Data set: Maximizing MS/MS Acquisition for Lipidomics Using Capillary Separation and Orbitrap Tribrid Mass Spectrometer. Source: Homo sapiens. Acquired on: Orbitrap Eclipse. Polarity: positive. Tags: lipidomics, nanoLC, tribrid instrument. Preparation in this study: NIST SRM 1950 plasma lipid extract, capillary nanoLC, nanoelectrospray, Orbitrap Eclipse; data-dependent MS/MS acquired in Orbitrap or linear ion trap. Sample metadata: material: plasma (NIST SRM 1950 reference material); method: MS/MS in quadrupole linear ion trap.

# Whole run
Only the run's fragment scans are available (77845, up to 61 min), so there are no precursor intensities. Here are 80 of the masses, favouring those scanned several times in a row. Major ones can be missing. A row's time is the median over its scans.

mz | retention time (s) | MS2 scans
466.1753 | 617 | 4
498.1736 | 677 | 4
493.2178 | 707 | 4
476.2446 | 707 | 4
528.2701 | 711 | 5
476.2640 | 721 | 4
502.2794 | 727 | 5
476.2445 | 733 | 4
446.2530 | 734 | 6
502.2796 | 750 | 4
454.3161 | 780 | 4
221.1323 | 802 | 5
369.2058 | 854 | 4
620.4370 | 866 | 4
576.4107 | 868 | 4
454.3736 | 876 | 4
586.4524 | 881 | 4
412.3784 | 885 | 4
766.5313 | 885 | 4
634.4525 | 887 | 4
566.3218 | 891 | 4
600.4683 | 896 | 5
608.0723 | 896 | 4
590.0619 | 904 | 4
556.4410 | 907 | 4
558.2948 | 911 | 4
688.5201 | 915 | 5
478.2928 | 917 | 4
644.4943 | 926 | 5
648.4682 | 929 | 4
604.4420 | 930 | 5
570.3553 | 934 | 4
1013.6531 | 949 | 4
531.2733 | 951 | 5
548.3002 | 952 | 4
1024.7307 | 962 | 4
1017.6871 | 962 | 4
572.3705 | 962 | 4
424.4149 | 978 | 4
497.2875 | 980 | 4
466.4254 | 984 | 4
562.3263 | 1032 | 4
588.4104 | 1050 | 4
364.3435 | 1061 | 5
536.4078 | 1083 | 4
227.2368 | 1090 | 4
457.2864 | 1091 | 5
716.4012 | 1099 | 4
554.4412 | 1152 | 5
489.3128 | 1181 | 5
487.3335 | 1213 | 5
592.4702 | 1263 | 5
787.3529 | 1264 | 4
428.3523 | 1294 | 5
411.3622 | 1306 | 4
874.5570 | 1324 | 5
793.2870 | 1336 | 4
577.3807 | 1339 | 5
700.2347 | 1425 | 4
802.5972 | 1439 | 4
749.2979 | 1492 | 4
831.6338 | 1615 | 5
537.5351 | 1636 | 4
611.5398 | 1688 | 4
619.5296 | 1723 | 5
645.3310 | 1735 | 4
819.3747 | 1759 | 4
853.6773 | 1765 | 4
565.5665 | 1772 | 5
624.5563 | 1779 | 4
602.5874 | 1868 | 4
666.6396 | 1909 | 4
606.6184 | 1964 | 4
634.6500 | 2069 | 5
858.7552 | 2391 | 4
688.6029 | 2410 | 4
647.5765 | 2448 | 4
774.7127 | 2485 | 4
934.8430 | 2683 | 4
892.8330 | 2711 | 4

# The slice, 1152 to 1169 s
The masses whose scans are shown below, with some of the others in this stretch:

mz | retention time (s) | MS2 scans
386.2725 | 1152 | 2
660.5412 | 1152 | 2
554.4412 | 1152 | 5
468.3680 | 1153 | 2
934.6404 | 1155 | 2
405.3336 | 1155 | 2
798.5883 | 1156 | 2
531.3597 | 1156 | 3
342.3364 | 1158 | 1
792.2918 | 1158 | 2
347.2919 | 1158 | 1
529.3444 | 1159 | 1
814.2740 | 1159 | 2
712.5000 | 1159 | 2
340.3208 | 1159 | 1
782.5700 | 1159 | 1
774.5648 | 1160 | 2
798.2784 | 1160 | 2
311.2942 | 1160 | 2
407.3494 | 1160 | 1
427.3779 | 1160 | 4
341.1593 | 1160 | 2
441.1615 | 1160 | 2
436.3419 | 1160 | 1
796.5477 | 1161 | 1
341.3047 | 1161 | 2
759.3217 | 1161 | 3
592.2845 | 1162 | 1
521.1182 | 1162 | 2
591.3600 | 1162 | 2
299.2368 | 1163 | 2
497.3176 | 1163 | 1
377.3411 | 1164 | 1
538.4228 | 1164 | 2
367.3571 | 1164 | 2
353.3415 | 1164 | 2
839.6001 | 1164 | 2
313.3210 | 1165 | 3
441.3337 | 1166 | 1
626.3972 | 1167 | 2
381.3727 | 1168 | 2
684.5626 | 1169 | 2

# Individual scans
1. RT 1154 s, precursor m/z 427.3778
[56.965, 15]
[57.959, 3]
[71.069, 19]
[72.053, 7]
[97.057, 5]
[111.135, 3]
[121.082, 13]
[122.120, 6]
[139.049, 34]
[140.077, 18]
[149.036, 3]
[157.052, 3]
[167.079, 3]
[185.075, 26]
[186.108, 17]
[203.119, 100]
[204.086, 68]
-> Ion formula C26H51O4+; adduct and structure open. A better scan would help confirm this. Much of the strong signal is not assigned to this ion.

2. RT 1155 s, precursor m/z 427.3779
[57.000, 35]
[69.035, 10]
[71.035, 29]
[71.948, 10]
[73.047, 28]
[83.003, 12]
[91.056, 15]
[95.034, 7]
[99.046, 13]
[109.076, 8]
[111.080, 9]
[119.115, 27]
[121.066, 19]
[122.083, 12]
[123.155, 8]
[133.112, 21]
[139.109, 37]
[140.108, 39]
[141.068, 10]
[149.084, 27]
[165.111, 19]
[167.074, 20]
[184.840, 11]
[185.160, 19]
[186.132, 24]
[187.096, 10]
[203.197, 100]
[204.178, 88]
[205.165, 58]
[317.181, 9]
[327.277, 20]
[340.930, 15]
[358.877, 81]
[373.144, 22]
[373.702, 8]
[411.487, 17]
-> Ion formula C26H51O4+; adduct and structure open. A better scan would help confirm this. Much of the strong signal is not assigned to this ion.

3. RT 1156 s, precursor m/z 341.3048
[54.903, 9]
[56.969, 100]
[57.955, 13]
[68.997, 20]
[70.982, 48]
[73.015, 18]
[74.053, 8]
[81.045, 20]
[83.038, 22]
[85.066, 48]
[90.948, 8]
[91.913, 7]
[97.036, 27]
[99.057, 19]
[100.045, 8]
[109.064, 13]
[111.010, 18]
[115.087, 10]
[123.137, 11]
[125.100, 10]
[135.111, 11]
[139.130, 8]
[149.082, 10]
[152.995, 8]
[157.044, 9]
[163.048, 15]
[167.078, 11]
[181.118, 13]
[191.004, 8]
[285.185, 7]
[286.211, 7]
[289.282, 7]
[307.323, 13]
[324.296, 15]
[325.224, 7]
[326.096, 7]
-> Ion formula C21H41O3+; adduct and structure open. A better scan would help confirm this. Much of the strong signal is not assigned to this ion.

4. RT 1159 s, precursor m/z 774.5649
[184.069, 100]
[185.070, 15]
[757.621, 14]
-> Ion formula probably C42H81NO9P+.

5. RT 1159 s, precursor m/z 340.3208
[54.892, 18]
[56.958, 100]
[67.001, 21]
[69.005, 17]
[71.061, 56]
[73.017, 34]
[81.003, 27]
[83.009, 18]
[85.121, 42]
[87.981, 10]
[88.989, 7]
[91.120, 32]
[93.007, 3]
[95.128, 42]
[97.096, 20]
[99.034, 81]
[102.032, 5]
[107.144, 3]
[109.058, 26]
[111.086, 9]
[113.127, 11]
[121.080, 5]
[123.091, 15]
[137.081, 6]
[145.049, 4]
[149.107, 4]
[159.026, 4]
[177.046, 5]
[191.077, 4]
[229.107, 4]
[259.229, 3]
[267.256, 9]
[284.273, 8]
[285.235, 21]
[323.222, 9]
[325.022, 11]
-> Ion formula C21H42NO2+; adduct and structure open. A better scan would help confirm this. Much of the strong signal is not assigned to this ion.

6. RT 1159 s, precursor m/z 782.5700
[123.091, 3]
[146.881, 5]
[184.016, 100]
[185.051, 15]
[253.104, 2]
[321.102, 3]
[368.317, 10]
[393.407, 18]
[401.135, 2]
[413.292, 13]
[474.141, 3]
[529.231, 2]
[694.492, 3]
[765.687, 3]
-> Probably PC 36:4, C44H80NO8P, as [M+H]+.
Annotated peaks: 184.016: C7H7NO3P+ | 393.407: C27H53O+ | 413.292: C26H39NO3+•

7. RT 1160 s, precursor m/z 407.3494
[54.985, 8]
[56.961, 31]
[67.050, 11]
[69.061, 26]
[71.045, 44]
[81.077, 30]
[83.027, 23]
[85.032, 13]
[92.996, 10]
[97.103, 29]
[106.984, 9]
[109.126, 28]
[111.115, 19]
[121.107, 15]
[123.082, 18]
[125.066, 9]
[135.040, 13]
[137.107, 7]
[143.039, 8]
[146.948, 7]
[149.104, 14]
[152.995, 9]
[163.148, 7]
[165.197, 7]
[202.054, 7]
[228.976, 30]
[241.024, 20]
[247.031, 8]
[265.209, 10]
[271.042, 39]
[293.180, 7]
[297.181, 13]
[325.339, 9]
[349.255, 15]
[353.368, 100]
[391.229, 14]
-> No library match. No confident formula.

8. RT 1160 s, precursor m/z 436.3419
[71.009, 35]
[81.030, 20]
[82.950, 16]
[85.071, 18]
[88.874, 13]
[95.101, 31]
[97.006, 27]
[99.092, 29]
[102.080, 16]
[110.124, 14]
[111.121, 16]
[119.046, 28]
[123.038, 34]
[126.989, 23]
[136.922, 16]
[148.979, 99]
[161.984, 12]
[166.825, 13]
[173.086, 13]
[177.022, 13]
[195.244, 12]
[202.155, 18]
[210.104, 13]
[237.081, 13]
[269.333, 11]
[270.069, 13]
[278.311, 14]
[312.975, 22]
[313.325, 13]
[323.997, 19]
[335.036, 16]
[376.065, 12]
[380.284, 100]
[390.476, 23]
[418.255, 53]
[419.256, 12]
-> Ion formula probably C26H46NO4+.

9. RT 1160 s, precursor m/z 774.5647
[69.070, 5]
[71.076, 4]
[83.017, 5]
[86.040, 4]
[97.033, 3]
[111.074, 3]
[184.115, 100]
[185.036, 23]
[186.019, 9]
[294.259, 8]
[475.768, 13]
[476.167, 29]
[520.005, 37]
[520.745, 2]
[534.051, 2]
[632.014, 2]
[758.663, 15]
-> Ion formula probably C42H81NO9P+. A better scan would help confirm this. Much of the strong signal is not assigned to this ion.

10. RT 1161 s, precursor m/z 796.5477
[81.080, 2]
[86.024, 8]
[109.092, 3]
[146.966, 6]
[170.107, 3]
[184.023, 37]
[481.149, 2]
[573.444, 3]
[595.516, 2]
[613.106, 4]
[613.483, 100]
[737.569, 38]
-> Ion formula probably C42H80NNaO9P+. This ion alone may not settle the call.
Annotated peaks: 86.024: C3H4NO2+ | 184.023: C7H6NO5+ | 613.483: C39H65O5+

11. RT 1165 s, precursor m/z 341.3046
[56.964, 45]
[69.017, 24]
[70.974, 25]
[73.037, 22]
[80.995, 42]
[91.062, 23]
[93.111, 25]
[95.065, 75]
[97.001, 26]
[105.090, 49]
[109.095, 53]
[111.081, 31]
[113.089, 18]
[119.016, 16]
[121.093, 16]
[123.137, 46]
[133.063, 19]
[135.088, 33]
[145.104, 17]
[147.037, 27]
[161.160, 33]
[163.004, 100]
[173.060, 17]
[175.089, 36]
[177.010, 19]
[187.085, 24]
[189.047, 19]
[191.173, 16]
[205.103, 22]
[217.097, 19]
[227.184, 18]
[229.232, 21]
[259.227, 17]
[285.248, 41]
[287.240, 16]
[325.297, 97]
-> Ion formula probably C21H41O3+. A better scan would help confirm this. Much of the strong signal is not assigned to this ion.

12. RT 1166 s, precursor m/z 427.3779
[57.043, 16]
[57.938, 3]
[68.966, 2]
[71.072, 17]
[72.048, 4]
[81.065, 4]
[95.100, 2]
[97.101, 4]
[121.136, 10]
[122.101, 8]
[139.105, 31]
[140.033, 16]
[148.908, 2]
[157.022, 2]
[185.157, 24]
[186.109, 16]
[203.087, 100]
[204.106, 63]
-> Ion formula C26H51O4+; adduct and structure open. A better scan would help confirm this. Much of the strong signal is not assigned to this ion.

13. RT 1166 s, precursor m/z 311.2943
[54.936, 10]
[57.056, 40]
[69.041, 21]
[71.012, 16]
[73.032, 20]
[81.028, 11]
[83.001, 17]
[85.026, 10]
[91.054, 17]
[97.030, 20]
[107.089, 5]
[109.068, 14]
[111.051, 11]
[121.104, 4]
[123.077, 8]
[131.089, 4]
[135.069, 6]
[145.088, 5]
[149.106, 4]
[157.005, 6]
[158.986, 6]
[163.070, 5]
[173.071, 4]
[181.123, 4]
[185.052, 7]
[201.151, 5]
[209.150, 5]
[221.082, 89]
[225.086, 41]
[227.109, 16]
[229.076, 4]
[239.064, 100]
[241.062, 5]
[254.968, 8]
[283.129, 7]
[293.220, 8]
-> Ion formula probably C20H39O2+. Much of the strong signal is not assigned to this ion.

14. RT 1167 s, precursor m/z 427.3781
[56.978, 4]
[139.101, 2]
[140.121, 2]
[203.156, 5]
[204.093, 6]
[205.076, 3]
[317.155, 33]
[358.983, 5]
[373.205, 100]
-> Ion formula C26H51O4+; adduct and structure open. A better scan would help confirm this. Much of the strong signal is not assigned to this ion.

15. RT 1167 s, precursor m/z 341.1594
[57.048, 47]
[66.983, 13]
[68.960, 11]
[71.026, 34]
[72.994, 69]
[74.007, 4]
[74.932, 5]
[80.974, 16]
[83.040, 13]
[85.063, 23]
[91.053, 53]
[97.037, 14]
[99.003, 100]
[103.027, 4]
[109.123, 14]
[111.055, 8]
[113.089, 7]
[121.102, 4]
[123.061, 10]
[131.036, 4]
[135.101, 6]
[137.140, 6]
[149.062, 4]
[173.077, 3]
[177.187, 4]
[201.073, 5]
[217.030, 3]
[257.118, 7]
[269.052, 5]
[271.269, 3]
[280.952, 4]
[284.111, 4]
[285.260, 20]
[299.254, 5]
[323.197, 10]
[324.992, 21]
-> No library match. No confident formula.

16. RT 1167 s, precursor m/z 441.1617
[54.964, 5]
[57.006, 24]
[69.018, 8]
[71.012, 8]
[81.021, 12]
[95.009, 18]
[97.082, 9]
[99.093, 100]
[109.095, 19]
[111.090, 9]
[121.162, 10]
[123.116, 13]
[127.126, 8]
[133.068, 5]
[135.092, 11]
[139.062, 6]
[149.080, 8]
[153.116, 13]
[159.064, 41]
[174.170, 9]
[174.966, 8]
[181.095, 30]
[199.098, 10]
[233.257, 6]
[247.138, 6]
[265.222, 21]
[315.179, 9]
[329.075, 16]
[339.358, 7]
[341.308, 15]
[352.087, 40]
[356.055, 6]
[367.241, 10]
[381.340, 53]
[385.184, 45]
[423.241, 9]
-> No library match. No confident formula.

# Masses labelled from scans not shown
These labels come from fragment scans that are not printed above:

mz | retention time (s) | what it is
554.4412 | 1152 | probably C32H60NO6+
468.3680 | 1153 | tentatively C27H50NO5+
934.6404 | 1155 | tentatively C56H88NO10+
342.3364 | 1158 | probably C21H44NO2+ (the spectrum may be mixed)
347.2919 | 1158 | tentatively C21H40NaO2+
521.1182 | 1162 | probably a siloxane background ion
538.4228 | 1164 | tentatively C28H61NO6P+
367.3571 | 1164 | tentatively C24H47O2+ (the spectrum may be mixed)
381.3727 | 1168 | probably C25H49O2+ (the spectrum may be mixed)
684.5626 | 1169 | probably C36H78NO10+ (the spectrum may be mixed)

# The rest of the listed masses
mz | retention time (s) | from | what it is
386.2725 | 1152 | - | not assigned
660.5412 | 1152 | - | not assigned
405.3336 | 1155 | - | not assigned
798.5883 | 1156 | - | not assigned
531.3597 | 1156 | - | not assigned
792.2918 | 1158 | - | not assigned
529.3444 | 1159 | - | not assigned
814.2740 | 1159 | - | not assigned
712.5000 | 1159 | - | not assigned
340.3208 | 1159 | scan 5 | probably C21H42NO2+ (the spectrum may be mixed)
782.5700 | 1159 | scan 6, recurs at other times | likely PC 36:4, C44H80NO8P [M+H]+ (perhaps background, or a peak's tail)
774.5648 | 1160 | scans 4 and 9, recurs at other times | tentatively C42H81NO9P+ (perhaps background, or a peak's tail)
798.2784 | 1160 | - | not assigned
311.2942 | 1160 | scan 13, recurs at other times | tentatively C20H39O2+ (the spectrum may be mixed) (perhaps background, or a peak's tail)
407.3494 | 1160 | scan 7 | not assigned
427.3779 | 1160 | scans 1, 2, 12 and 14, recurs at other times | probably C26H51O4+ (the spectrum may be mixed) (perhaps background, or a peak's tail)
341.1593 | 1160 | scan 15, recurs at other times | not assigned (perhaps background, or a peak's tail)
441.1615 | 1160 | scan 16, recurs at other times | not assigned (perhaps background, or a peak's tail)
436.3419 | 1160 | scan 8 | tentatively C26H46NO4+
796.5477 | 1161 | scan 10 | tentatively C42H80NNaO9P+
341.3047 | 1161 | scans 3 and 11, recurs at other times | probably C21H41O3+ (the spectrum may be mixed) (perhaps background, or a peak's tail)
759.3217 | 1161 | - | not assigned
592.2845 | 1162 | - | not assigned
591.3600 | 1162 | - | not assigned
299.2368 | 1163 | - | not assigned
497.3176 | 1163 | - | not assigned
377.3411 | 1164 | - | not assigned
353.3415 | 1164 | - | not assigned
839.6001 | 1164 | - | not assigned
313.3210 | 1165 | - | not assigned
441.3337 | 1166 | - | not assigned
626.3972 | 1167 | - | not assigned